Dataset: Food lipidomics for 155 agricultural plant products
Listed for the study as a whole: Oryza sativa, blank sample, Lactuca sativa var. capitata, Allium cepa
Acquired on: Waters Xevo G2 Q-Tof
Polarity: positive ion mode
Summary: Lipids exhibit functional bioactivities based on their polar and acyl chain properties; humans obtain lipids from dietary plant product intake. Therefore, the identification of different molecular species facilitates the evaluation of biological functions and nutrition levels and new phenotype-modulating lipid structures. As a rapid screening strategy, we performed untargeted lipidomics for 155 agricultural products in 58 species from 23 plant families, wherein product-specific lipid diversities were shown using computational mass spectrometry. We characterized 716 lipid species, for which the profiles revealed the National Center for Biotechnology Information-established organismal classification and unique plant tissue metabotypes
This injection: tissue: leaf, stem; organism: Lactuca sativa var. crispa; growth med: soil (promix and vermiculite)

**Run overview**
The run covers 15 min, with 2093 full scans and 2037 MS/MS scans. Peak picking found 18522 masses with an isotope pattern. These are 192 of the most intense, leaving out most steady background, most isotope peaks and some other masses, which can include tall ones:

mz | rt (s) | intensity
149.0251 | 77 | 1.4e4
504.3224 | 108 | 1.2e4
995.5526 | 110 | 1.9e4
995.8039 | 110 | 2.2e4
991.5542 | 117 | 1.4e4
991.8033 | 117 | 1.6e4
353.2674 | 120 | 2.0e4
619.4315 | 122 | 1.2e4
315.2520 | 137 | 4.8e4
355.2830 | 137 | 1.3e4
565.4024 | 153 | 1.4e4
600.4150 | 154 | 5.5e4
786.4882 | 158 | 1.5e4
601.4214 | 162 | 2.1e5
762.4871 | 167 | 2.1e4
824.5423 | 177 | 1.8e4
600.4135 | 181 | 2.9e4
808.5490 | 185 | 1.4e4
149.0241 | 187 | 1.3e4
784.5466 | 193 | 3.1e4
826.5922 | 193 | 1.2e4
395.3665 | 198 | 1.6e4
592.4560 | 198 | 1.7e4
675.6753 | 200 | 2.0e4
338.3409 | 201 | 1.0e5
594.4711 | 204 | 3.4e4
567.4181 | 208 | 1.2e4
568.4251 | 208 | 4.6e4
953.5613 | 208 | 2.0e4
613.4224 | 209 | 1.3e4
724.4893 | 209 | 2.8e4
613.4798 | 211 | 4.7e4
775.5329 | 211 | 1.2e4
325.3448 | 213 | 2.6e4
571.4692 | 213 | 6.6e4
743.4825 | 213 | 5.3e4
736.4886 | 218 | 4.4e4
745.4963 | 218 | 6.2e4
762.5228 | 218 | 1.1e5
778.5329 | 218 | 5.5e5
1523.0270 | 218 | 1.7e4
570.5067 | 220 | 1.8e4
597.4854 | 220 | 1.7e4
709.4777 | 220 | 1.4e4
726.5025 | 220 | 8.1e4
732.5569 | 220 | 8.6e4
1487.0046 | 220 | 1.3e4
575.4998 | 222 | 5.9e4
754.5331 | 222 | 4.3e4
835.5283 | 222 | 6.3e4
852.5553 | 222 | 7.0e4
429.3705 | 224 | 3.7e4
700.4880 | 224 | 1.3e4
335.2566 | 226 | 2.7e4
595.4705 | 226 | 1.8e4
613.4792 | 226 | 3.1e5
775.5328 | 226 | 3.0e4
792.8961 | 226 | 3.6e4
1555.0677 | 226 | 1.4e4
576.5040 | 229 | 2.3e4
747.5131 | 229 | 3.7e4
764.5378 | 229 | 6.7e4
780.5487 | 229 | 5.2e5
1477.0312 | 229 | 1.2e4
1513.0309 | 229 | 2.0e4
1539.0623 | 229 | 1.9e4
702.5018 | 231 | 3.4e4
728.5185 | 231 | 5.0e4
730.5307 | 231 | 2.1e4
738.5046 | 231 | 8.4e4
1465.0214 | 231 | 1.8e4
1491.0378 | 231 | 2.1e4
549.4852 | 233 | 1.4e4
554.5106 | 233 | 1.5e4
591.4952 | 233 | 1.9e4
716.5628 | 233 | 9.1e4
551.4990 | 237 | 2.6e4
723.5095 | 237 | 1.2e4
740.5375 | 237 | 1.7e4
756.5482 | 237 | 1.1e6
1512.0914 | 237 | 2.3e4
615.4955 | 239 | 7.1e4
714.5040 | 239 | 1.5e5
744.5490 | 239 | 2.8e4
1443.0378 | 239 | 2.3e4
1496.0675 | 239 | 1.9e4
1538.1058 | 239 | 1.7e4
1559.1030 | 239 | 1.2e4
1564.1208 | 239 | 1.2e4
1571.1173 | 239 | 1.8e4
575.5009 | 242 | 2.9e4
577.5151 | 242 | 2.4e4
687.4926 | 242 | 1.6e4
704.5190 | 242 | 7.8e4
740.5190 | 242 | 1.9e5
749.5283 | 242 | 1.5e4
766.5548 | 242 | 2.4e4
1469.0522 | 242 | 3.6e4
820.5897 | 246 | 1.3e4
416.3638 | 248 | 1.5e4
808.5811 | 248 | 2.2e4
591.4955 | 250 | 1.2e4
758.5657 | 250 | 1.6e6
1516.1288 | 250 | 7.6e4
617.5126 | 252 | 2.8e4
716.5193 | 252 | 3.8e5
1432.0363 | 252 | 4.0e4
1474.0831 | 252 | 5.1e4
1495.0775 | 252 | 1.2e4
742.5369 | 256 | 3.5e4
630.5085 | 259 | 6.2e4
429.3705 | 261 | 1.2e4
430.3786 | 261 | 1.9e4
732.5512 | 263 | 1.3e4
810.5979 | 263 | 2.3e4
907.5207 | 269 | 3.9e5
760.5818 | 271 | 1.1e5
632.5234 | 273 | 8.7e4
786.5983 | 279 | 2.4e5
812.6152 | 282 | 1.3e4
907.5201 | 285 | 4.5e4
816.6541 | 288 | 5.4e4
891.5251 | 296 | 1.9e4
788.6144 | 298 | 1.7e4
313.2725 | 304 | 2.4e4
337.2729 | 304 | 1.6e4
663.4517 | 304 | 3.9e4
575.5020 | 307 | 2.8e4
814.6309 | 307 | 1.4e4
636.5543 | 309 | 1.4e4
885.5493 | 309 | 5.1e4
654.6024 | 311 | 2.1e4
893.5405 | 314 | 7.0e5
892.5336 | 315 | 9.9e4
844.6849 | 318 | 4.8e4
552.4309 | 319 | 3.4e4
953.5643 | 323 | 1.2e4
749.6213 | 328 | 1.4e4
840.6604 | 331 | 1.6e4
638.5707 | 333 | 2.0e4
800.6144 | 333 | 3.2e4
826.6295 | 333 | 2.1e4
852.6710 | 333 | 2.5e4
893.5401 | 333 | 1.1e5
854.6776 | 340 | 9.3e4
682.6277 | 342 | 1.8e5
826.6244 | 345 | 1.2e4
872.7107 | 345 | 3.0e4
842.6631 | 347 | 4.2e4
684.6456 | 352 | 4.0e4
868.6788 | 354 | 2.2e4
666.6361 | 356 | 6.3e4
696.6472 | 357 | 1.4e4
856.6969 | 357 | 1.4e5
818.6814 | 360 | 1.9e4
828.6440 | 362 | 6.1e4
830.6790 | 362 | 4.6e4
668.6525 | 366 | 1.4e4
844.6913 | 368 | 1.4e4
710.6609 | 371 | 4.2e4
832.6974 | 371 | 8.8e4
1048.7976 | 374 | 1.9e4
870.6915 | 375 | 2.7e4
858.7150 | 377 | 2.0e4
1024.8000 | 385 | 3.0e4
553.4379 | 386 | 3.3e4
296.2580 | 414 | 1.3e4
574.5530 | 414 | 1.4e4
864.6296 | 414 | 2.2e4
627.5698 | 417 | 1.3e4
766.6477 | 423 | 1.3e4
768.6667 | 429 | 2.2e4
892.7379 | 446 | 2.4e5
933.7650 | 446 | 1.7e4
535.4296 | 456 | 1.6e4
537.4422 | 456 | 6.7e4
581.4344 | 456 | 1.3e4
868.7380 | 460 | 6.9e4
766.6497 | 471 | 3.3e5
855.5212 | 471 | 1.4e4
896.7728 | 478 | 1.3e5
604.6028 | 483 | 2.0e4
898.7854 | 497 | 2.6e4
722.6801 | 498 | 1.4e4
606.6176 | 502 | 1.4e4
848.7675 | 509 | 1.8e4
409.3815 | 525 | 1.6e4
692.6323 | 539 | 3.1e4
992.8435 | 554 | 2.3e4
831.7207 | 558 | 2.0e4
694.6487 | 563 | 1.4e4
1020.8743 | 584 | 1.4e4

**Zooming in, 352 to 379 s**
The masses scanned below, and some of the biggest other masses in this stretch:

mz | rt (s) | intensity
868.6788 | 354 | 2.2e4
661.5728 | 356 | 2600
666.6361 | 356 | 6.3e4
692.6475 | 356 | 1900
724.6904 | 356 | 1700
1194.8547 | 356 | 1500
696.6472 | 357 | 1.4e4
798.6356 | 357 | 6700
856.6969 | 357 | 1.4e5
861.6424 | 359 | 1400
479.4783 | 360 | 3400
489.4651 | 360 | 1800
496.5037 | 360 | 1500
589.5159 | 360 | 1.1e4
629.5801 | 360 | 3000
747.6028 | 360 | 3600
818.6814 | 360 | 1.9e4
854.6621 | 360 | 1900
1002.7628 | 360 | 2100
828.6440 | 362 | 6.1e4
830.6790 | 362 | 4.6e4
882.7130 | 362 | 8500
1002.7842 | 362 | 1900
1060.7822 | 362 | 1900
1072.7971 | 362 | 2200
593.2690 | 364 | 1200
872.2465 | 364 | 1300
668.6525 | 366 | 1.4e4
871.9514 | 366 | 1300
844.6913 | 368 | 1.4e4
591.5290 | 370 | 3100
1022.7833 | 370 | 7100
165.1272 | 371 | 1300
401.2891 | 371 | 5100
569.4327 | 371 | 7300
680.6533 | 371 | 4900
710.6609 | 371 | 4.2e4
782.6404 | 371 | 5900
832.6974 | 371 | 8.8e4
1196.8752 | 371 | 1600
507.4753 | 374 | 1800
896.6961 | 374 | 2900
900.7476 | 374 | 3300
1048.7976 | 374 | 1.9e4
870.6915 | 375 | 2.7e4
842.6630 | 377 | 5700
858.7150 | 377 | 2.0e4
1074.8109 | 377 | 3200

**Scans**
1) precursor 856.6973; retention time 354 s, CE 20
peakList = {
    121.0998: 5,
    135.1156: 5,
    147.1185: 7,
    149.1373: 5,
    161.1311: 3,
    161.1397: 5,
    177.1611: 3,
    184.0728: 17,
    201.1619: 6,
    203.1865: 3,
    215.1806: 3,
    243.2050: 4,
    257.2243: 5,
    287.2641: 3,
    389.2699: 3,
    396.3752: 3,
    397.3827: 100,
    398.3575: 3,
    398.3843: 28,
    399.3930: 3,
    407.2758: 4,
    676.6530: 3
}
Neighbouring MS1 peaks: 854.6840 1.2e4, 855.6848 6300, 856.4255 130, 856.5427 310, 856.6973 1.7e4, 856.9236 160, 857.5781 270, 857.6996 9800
Ion C53H94NO7+, likely [M+NH4]+ of C53H90O7; structure open. Estimated probability 0.95. Likely class: Steroids and steroid derivatives.
Annotated peaks: 135.1156: C10H15+; 201.1619: C15H21+; 257.2243: C19H29+; 397.3827: C29H49+
Chance of each structure for C53H90O7 [M+NH4]+: CCCCCCC=CCC=CCCCCCCC(=O)OCC1OC(OC2CCC3(C)C(=CCC4C3CCC3(C)C(C(C)CCC(CC)C(C)C)CCC43)C2)C(O)C(O)C1O 0.27; CCCCCC=CCC=CCCCCCCCC(=O)OC1C(O)C(CO)OC(OC2CCC3(C)C(=CCC4C3CCC3(C)C(C(C)CCC(CC)C(C)C)CCC43)C2)C1O 0.13; CCCCCCC=CCC=CCCCCCCCC(=O)OCC1OC(OC2CCC3(C)C(=CCC4C3CCC3(C)C(C(C)CCC(C)C(C)C)CCC43)C2)C(O)C(O)C1O 0.05; other 0.55

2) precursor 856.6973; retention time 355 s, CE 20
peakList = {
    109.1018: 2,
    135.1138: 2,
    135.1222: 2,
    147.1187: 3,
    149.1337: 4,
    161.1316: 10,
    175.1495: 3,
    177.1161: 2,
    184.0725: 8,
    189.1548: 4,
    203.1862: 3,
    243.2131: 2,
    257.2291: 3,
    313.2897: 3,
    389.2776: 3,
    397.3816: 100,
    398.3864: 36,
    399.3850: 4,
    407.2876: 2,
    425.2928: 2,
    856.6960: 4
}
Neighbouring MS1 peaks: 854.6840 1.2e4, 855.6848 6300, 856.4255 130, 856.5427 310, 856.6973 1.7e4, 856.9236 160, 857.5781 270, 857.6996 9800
Ion C53H94NO7+, likely [M+NH4]+ of C53H90O7; structure open. Estimated probability 0.96. Likely class: Steroids and steroid derivatives.
Annotated peaks: 161.1316: C12H17+; 397.3816: C29H49+; 856.6960: precursor
Chance of each structure for C53H90O7 [M+NH4]+: CCCCCCC=CCC=CCCCCCCC(=O)OCC1OC(OC2CCC3(C)C(=CCC4C3CCC3(C)C(C(C)CCC(CC)C(C)C)CCC43)C2)C(O)C(O)C1O 0.27; CCCCCC=CCC=CCCCCCCCC(=O)OC1C(O)C(CO)OC(OC2CCC3(C)C(=CCC4C3CCC3(C)C(C(C)CCC(CC)C(C)C)CCC43)C2)C1O 0.13; CCCCCCC=CCC=CCCCCCCCC(=O)OCC1OC(OC2CCC3(C)C(=CCC4C3CCC3(C)C(C(C)CCC(C)C(C)C)CCC43)C2)C(O)C(O)C1O 0.05; other 0.55

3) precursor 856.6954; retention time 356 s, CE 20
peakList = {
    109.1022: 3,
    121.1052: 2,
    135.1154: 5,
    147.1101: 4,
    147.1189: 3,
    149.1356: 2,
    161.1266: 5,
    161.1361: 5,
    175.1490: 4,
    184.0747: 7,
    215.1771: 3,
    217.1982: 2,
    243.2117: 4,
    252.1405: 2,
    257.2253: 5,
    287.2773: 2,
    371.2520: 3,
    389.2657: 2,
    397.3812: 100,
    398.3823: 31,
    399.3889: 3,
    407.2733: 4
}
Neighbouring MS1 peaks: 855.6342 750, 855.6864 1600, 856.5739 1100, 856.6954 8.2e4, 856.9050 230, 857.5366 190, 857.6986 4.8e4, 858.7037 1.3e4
[M+NH4]+ of C53H90O7; a weak lead is CCCCCC=CCC=CCCCCCCCC(=O)OCC1OC(OC2CCC3(C)C(=CCC4C3CCC3(C)C(C(C)CCC(CC)C(C)C)CCC43)C2)C(O)C(O)C1O or something close to it. Estimated probability 0.62. Likely class: Steroids and steroid derivatives.
Annotated peaks: 135.1154: C10H15+; 184.0747: C12H10NO+; 243.2117: C18H27+; 257.2253: C19H29+; 397.3812: C29H49+

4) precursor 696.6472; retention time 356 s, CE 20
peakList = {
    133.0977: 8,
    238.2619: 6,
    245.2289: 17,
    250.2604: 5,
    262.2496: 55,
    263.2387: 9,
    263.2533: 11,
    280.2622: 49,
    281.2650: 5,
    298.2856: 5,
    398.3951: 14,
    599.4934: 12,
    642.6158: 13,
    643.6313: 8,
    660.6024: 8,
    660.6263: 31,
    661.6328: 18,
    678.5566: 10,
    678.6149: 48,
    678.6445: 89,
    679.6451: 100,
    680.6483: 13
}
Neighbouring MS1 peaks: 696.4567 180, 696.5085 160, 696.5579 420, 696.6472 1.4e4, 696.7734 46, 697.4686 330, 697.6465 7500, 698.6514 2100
Ion C43H86NO5+, likely [M+H]+ of C43H85NO5; structure open. Estimated probability 0.93.
Annotated peaks: 263.2387: C18H31O+; 280.2622: C18H34NO+; 642.6158: C43H80NO2+ loss of 3 H2O; 660.6263: C43H82NO3+ loss of 2 H2O; 678.6445: C43H84NO4+ loss of H2O

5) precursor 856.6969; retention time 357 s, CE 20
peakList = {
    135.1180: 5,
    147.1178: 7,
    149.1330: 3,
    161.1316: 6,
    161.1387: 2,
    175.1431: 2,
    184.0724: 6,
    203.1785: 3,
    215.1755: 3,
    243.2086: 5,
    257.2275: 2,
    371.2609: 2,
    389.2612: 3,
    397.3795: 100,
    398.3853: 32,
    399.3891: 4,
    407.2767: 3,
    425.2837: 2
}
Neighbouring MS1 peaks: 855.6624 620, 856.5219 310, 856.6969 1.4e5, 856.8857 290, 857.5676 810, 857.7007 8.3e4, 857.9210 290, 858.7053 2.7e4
[M+NH4]+ of *OCC1OC(OC2CCC3(C)C(=CCC4C3CCC3(C)C(C(C)CCC(CC)C(C)C)CCC43)C2)C(O)C(O)C1O with * = one 18:2 acyl chain, C53H90O7; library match, given at the level the spectrum supports.
Annotated peaks: 135.1180: C10H15+; 147.1178: C11H15+; 149.1330: C11H17+; 161.1316: C12H17+; 203.1785: C15H23+; 243.2086: C18H27+; 397.3795: C29H49+; 425.2837: C31H37O+

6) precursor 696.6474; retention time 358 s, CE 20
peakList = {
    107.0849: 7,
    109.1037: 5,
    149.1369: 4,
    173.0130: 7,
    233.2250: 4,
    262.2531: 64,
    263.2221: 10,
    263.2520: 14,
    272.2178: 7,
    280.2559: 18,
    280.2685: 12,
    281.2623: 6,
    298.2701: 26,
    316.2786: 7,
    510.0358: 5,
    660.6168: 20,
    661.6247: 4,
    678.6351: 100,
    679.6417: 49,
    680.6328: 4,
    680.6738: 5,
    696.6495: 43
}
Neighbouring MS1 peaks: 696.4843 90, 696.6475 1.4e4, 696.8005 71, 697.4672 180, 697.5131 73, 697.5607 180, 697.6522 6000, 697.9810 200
Ion C43H86NO5+, likely [M+H]+ of C43H85NO5; structure open. Estimated probability 0.87. Likely class: Sphingolipids.
Annotated peaks: 107.0849: C8H11+; 233.2250: C17H29+; 262.2531: C18H32N+; 263.2221: C14H31O4+; 678.6351: C43H84NO4+ loss of H2O; 696.6495: precursor

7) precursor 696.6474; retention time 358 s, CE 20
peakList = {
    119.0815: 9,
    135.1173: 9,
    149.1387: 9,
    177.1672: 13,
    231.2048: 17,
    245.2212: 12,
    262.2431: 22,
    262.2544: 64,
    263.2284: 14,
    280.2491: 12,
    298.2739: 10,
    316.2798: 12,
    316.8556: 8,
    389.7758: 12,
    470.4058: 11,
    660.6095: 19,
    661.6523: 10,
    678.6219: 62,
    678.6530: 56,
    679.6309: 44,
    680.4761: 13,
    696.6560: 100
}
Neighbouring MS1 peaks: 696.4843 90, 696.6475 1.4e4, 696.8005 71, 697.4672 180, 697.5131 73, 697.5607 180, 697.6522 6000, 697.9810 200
The ion is C43H86NO5+. A better scan would help confirm this.

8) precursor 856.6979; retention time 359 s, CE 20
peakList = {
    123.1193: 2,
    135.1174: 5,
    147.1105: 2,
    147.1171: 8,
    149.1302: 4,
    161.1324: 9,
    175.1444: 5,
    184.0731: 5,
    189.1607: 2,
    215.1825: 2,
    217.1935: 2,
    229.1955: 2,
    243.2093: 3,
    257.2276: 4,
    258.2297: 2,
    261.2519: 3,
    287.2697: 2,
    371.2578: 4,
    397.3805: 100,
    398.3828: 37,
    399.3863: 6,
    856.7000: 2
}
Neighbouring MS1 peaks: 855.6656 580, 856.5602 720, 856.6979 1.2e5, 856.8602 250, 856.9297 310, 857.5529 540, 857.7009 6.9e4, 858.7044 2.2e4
[M+NH4]+ of C53H90O7; a weak lead is CCCCCC=CCC=CCCCCCCCC(=O)OCC1OC(OC2CCC3(C)C(=CCC4C3CCC3(C)C(C(C)CCC(CC)C(C)C)CCC43)C2)C(O)C(O)C1O or something close to it. Estimated probability 0.63. Likely class: Steroids and steroid derivatives.
Annotated peaks: 135.1174: C10H15+; 147.1171: C11H15+; 161.1324: C12H17+; 397.3805: C29H49+; 856.7000: precursor

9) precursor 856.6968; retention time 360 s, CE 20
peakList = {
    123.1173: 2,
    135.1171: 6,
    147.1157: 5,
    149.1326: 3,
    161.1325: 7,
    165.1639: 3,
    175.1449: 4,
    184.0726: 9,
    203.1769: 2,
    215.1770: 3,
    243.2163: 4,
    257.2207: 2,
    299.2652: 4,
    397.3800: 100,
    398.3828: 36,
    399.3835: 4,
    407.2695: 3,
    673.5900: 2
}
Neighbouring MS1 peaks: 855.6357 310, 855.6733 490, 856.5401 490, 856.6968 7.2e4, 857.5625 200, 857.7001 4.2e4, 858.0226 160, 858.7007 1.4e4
Ion C53H94NO7+, likely [M+NH4]+ of C53H90O7; structure open. Estimated probability 0.97. Likely class: Steroids and steroid derivatives.
Annotated peaks: 135.1171: C10H15+; 147.1157: C11H15+; 161.1325: C12H17+; 397.3800: C29H49+
Chance of each structure for C53H90O7 [M+NH4]+: CCCCCCC=CCC=CCCCCCCC(=O)OCC1OC(OC2CCC3(C)C(=CCC4C3CCC3(C)C(C(C)CCC(CC)C(C)C)CCC43)C2)C(O)C(O)C1O 0.27; CCCCCC=CCC=CCCCCCCCC(=O)OC1C(O)C(CO)OC(OC2CCC3(C)C(=CCC4C3CCC3(C)C(C(C)CCC(CC)C(C)C)CCC43)C2)C1O 0.13; CCCCCCC=CCC=CCCCCCCCC(=O)OCC1OC(OC2CCC3(C)C(=CCC4C3CCC3(C)C(C(C)CCC(C)C(C)C)CCC43)C2)C(O)C(O)C1O 0.05; other 0.55

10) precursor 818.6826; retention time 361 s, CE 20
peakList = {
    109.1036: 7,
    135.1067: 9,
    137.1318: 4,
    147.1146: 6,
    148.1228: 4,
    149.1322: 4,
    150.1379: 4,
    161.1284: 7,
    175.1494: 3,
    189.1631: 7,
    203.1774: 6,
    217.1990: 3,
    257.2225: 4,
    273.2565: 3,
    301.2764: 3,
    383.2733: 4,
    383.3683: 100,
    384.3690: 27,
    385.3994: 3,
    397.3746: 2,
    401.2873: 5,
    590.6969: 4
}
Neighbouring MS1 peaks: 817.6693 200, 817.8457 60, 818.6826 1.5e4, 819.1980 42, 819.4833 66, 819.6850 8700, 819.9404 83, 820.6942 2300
[M+NH4]+ of C50H88O7; a weak lead is CCCCCCCCCCCCCCCC(=O)OCC1OC(OC2CCC3(C)C(=CCC4C3CCC3(C)C(C(C)CCC(C)C(C)C)CCC43)C2)C(O)C(O)C1O or something close to it. Estimated probability 0.60. Likely class: Steroids and steroid derivatives.
Annotated peaks: 189.1631: C14H21+; 203.1774: C15H23+; 383.2733: C29H35+; 383.3683: C28H47+

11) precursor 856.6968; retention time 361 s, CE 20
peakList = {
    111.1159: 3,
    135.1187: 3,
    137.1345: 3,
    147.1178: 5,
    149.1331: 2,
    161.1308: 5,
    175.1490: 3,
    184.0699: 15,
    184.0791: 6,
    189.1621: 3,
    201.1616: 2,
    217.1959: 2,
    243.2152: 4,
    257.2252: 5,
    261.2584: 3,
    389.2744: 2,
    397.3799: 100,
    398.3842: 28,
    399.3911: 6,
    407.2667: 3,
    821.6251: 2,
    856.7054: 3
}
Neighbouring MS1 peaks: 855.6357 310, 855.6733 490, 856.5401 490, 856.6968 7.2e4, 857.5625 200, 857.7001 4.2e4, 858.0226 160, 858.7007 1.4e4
Ion C53H94NO7+, likely [M+NH4]+ of C53H90O7; structure open. Estimated probability 0.96. Likely class: Steroids and steroid derivatives.
Annotated peaks: 147.1178: C11H15+; 257.2252: C19H29+; 397.3799: C29H49+; 856.7054: precursor
Chance of each structure for C53H90O7 [M+NH4]+: CCCCCCC=CCC=CCCCCCCC(=O)OCC1OC(OC2CCC3(C)C(=CCC4C3CCC3(C)C(C(C)CCC(CC)C(C)C)CCC43)C2)C(O)C(O)C1O 0.27; CCCCCC=CCC=CCCCCCCCC(=O)OC1C(O)C(CO)OC(OC2CCC3(C)C(=CCC4C3CCC3(C)C(C(C)CCC(CC)C(C)C)CCC43)C2)C1O 0.13; CCCCCCC=CCC=CCCCCCCCC(=O)OCC1OC(OC2CCC3(C)C(=CCC4C3CCC3(C)C(C(C)CCC(C)C(C)C)CCC43)C2)C(O)C(O)C1O 0.05; other 0.55

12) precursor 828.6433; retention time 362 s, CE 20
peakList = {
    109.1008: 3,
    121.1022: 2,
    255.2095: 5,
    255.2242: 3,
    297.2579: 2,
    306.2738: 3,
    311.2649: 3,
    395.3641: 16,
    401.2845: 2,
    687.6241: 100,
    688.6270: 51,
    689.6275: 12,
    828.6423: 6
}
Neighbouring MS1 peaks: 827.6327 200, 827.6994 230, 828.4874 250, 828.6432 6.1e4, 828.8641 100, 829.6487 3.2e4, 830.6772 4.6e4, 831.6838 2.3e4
[M+H]+ of PE 42:2, C47H90NO8P (rule-based lipid annotation).
Annotated peaks: 255.2095: C19H27+; 395.3641: C29H47+; 688.6270: C44H82NO4+ loss of C3H9O4P; 828.6423: precursor

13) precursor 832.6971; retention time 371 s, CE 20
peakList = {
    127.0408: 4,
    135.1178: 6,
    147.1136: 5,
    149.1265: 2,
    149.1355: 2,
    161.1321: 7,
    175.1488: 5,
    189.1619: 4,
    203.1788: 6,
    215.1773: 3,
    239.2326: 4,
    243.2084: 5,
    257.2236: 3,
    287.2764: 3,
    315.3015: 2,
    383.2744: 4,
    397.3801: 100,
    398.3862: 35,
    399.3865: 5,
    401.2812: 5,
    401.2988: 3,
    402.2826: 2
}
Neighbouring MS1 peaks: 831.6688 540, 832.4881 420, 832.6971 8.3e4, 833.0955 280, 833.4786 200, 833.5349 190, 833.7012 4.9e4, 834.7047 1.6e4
[M+NH4]+ of Sitoindoside I (C51H90O7); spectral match. CCCCCCCCCCCCCCCC(=O)OCC1OC(OC2CCC3(C)C(=CCC4C3CCC3(C)C(C(C)CCC(CC)C(C)C)CCC43)C2)C(O)C(O)C1O Chain isomers are possible. Compound class: Lipids and lipid-like molecules > Steroids and steroid derivatives.
Annotated peaks: 135.1178: C10H15+; 161.1321: C12H17+; 175.1488: C13H19+; 203.1788: C15H23+; 215.1773: C16H23+; 243.2084: C18H27+; 315.3015: C23H39+; 397.3801: C29H49+

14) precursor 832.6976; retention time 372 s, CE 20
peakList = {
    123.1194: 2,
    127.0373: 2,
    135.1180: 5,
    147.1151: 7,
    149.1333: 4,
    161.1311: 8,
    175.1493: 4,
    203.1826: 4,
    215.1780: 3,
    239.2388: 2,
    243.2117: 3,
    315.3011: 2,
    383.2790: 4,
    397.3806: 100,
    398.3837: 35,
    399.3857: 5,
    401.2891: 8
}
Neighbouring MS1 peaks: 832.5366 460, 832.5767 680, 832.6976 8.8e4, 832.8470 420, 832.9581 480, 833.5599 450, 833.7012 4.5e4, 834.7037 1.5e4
[M+NH4]+ of Sitoindoside I (C51H90O7); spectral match. CC(C)C(CC)CCC(C)C1CCC2C3CC=C4CC(OC5OC(COC(=O)CCCCCCCCCCCCCCC)C(O)C(O)C5O)CCC4(C)C3CCC12C Chain isomers are possible. (Lipids and lipid-like molecules / Steroids and steroid derivatives).
Annotated peaks: 135.1180: C10H15+; 149.1333: C11H17+; 161.1311: C12H17+; 175.1493: C13H19+; 215.1780: C16H23+; 239.2388: C16H31O+; 243.2117: C18H27+; 383.2790: C22H39O5+; 397.3806: C29H49+; 401.2891: C22H41O6+

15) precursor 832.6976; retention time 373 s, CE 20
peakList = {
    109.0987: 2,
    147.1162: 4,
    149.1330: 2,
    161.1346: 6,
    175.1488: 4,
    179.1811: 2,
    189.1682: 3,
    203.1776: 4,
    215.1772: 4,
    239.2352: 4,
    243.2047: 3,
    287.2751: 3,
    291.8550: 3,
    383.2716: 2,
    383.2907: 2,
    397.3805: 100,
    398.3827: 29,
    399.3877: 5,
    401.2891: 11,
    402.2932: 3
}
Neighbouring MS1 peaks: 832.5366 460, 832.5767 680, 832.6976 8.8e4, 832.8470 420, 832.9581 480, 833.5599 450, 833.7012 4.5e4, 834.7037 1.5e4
C51H90O7, seen as [M+NH4]+. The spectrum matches Sitoindoside I, CCCCCCCCCCCCCCCC(=O)OCC1OC(OC2CCC3(C)C(=CCC4C3CCC3(C)C(C(C)CCC(CC)C(C)C)CCC43)C2)C(O)C(O)C1O (MSI level 2). Branching and double-bond position are not determined by this spectrum. Class: Steroids and steroid derivatives.
Annotated peaks: 147.1162: C11H15+; 149.1330: C11H17+; 175.1488: C13H19+; 179.1811: C13H23+; 203.1776: C15H23+; 239.2352: C16H31O+; 287.2751: C21H35+; 397.3805: C29H49+; 401.2891: C22H41O6+

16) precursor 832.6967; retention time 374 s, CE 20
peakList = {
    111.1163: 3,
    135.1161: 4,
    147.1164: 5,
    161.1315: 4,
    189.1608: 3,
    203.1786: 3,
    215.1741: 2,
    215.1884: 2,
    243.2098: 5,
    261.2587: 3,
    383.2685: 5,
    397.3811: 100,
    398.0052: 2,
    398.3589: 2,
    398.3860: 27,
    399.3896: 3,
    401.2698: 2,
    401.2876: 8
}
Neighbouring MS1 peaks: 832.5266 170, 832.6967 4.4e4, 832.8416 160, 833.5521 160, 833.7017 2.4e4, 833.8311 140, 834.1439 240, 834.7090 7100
Sitoindoside I, C51H90O7, [M+NH4]+, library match (level 2). SMILES CCCCCCCCCCCCCCCC(=O)OCC1OC(OC2CCC3(C)C(=CCC4C3CCC3(C)C(C(C)CCC(CC)C(C)C)CCC43)C2)C(O)C(O)C1O The spectrum does not place double bonds or branches. Belongs to Steroids and steroid derivatives.
Annotated peaks: 111.1163: C8H15+; 135.1161: C10H15+; 147.1164: C11H15+; 161.1315: C12H17+; 203.1786: C15H23+; 243.2098: C18H27+; 261.2587: C19H33+; 397.3811: C29H49+

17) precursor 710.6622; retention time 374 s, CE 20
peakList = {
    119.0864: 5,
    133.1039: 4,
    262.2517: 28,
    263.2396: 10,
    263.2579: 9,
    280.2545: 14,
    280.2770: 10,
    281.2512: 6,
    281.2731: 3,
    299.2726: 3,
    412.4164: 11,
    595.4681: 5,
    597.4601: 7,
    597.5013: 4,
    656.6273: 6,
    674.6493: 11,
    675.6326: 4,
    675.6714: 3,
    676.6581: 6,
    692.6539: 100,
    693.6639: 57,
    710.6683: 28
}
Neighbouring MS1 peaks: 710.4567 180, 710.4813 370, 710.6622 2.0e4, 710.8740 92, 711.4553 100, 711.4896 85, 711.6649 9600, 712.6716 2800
Tentatively the lipid Cer 44:1;O4 (C44H87NO5, [M+H]+). A better scan would help confirm this. Estimated probability 0.54.
Annotated peaks: 119.0864: C9H11+; 262.2517: C18H32N+; 263.2396: C18H31O+; 412.4164: C26H54NO2+; 674.6493: C44H84NO3+ loss of 2 H2O; 675.6326: C44H83O4+ loss of H2O + NH3; 692.6539: C44H86NO4+ loss of H2O; 710.6683: precursor

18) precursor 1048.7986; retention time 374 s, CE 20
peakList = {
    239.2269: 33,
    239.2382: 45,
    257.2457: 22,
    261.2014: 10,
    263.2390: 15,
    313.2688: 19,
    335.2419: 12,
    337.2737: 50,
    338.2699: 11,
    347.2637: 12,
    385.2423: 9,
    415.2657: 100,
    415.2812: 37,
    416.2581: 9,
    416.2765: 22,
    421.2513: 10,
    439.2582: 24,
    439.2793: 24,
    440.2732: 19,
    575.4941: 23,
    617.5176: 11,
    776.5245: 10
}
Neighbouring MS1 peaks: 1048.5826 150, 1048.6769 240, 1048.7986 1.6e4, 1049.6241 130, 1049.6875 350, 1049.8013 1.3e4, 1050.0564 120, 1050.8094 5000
Best ion formula, uncertain: C61H110NO12+. A better scan would help confirm this. Estimated probability 0.87.
Annotated peaks: 239.2382: C16H31O+; 257.2457: C16H33O2+; 263.2390: C18H31O+; 335.2419: C17H35O6+; 337.2737: C21H37O3+; 338.2699: C20H36NO3+; 385.2423: C17H37O9+; 415.2812: C26H39O4+; 416.2581: C28H34NO2+; 421.2513: C31H33O+; 617.5176: C39H69O5+; 776.5245: C44H74NO10+

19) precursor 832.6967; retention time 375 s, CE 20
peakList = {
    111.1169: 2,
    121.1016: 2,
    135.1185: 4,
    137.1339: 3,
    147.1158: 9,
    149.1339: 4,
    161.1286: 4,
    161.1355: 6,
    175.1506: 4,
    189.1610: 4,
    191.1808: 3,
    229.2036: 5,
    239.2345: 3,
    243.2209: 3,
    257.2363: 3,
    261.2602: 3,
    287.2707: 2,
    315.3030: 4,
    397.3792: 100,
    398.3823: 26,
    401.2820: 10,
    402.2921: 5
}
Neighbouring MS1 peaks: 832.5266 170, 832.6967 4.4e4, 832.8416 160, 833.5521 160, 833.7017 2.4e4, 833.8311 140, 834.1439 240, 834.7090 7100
C51H90O7, [M+NH4]+: Sitoindoside I or an isomer (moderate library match). CCCCCCCCCCCCCCCC(=O)OCC1OC(OC2CCC3(C)C(=CCC4C3CCC3(C)C(C(C)CCC(CC)C(C)C)CCC43)C2)C(O)C(O)C1O The spectrum does not place double bonds or branches. (Steroids and steroid derivatives).
Annotated peaks: 111.1169: C8H15+; 137.1339: C10H17+; 147.1158: C11H15+; 149.1339: C11H17+; 261.2602: C19H33+; 315.3030: C23H39+; 397.3792: C29H49+

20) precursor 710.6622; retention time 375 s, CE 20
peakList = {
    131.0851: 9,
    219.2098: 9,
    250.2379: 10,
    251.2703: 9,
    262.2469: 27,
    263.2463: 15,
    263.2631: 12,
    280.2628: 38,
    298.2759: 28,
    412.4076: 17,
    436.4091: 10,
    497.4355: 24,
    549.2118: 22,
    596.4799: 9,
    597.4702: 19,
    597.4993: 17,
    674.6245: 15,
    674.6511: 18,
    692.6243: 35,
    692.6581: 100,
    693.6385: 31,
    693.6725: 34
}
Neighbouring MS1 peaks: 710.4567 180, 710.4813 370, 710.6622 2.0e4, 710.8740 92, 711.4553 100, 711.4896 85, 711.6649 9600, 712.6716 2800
Best ion formula, uncertain: C44H88NO5+. Estimated probability 0.81. Likely class: Sphingolipids.
Annotated peaks: 131.0851: C10H11+; 219.2098: C16H27+; 280.2628: C18H34NO+; 298.2759: C18H36NO2+; 674.6511: C44H84NO3+ loss of 2 H2O; 692.6581: C44H86NO4+ loss of H2O; 693.6385: C44H85O5+ loss of NH3

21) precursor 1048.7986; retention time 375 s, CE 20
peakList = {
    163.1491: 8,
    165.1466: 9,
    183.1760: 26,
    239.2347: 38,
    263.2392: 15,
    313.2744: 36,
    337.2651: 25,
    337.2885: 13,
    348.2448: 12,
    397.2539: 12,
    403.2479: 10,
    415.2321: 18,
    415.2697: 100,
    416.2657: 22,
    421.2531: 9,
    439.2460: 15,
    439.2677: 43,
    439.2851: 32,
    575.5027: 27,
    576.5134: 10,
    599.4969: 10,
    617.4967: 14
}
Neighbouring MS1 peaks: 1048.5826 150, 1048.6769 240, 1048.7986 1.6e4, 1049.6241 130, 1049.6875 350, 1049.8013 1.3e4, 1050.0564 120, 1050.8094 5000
The ion is C61H110NO12+. A better scan would help confirm this. Estimated probability 0.91.
Annotated peaks: 163.1491: C12H19+; 183.1760: C12H23O+; 239.2347: C16H31O+; 263.2392: C18H31O+; 313.2744: C19H37O3+; 337.2885: C25H37+; 397.2539: C29H33O+; 403.2479: C24H35O5+; 415.2321: C21H35O8+; 415.2697: C22H39O7+; 416.2657: C21H38NO7+; 421.2531: C31H33O+; 439.2677: C24H39O7+; 439.2851: C28H39O4+; 617.4967: C35H69O8+

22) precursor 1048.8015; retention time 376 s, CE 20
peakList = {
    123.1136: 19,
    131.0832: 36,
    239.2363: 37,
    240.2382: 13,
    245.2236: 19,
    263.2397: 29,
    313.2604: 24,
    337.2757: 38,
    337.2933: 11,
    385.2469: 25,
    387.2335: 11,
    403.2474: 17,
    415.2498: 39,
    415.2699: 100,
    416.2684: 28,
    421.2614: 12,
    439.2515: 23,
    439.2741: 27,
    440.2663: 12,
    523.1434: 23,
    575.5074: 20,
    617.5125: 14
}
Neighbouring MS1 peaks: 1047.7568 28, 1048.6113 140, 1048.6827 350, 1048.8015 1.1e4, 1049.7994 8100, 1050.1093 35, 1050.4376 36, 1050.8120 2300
The ion is C61H110NO12+. A better scan would help confirm this. Estimated probability 0.91.
Annotated peaks: 239.2363: C16H31O+; 337.2757: C21H37O3+; 387.2335: C27H31O2+; 403.2474: C24H35O5+; 415.2699: C22H39O7+; 416.2684: C21H38NO7+; 440.2663: C23H38NO7+; 617.5125: C39H69O5+

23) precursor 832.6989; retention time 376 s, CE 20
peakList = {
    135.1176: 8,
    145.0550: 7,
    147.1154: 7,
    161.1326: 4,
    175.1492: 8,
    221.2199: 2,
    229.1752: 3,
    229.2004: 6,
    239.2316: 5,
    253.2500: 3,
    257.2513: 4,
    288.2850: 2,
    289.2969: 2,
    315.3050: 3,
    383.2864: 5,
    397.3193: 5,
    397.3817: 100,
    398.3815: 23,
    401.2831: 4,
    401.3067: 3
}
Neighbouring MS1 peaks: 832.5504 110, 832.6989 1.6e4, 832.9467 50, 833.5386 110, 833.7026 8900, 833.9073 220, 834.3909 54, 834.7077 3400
The ion is C51H94NO7+. Estimated probability 0.95. Likely class: Steroids and steroid derivatives.
Annotated peaks: 135.1176: C10H15+; 147.1154: C11H15+; 175.1492: C13H19+; 397.3817: C29H49+; 398.3815: C28H48N+

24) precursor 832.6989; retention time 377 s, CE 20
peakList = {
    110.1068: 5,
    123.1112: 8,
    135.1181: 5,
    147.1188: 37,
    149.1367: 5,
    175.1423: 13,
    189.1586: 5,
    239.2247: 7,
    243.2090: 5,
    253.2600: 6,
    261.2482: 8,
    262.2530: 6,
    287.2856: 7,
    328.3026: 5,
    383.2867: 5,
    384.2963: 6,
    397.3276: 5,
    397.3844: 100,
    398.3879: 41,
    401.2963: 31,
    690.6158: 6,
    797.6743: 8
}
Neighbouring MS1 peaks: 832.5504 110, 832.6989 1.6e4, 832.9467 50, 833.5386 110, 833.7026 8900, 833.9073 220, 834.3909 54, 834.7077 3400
The ion is C51H94NO7+. Estimated probability 0.92. Likely class: Steroids and steroid derivatives.
Annotated peaks: 135.1181: C10H15+; 243.2090: C18H27+; 262.2530: C18H32N+; 328.3026: C23H38N+; 397.3276: C24H45O4+; 397.3844: C29H49+

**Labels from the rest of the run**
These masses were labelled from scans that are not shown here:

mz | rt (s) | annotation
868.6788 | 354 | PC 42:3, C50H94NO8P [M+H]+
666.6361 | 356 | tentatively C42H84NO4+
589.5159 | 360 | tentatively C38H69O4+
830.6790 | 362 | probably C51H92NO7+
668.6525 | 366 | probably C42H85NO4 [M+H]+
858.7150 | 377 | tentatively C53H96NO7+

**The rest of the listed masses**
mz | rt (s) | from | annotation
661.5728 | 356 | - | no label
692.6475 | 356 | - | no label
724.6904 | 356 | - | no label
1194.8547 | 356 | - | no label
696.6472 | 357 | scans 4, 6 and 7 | probably C43H85NO5 [M+H]+
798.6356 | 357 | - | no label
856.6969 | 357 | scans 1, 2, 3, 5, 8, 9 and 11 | tentatively CCCCCC=CCC=CCCCCCCCC(=O)OCC1OC(OC2CCC3(C)C(=CCC4C3CCC3(C)C(C(C)CCC(CC)C(C)C)CCC43)C2)C(O)C(O)C1O or an isomer, C53H90O7 [M+NH4]+
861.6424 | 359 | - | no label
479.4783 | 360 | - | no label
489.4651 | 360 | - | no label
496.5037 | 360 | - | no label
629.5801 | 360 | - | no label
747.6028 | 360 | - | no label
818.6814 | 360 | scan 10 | tentatively CCCCCCCCCCCCCCCC(=O)OCC1OC(OC2CCC3(C)C(=CCC4C3CCC3(C)C(C(C)CCC(C)C(C)C)CCC43)C2)C(O)C(O)C1O or an isomer, C50H88O7 [M+NH4]+
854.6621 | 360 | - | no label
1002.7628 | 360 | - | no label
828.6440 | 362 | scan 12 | PE 42:2, C47H90NO8P [M+H]+
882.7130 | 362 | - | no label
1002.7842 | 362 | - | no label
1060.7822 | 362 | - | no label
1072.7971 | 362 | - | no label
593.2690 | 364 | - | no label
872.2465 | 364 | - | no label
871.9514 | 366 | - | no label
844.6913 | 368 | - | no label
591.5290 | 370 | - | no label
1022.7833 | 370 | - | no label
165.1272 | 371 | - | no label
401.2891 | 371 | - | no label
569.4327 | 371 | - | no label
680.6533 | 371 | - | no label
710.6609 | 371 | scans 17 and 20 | tentatively Cer 44:1;O4, C44H87NO5 [M+H]+
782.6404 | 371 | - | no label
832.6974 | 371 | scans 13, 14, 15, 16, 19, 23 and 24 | putatively Sitoindoside I or an isomer, C51H90O7 [M+NH4]+
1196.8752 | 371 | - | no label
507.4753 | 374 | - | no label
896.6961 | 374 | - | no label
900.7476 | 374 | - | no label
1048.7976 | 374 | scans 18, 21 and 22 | tentatively C61H110NO12+
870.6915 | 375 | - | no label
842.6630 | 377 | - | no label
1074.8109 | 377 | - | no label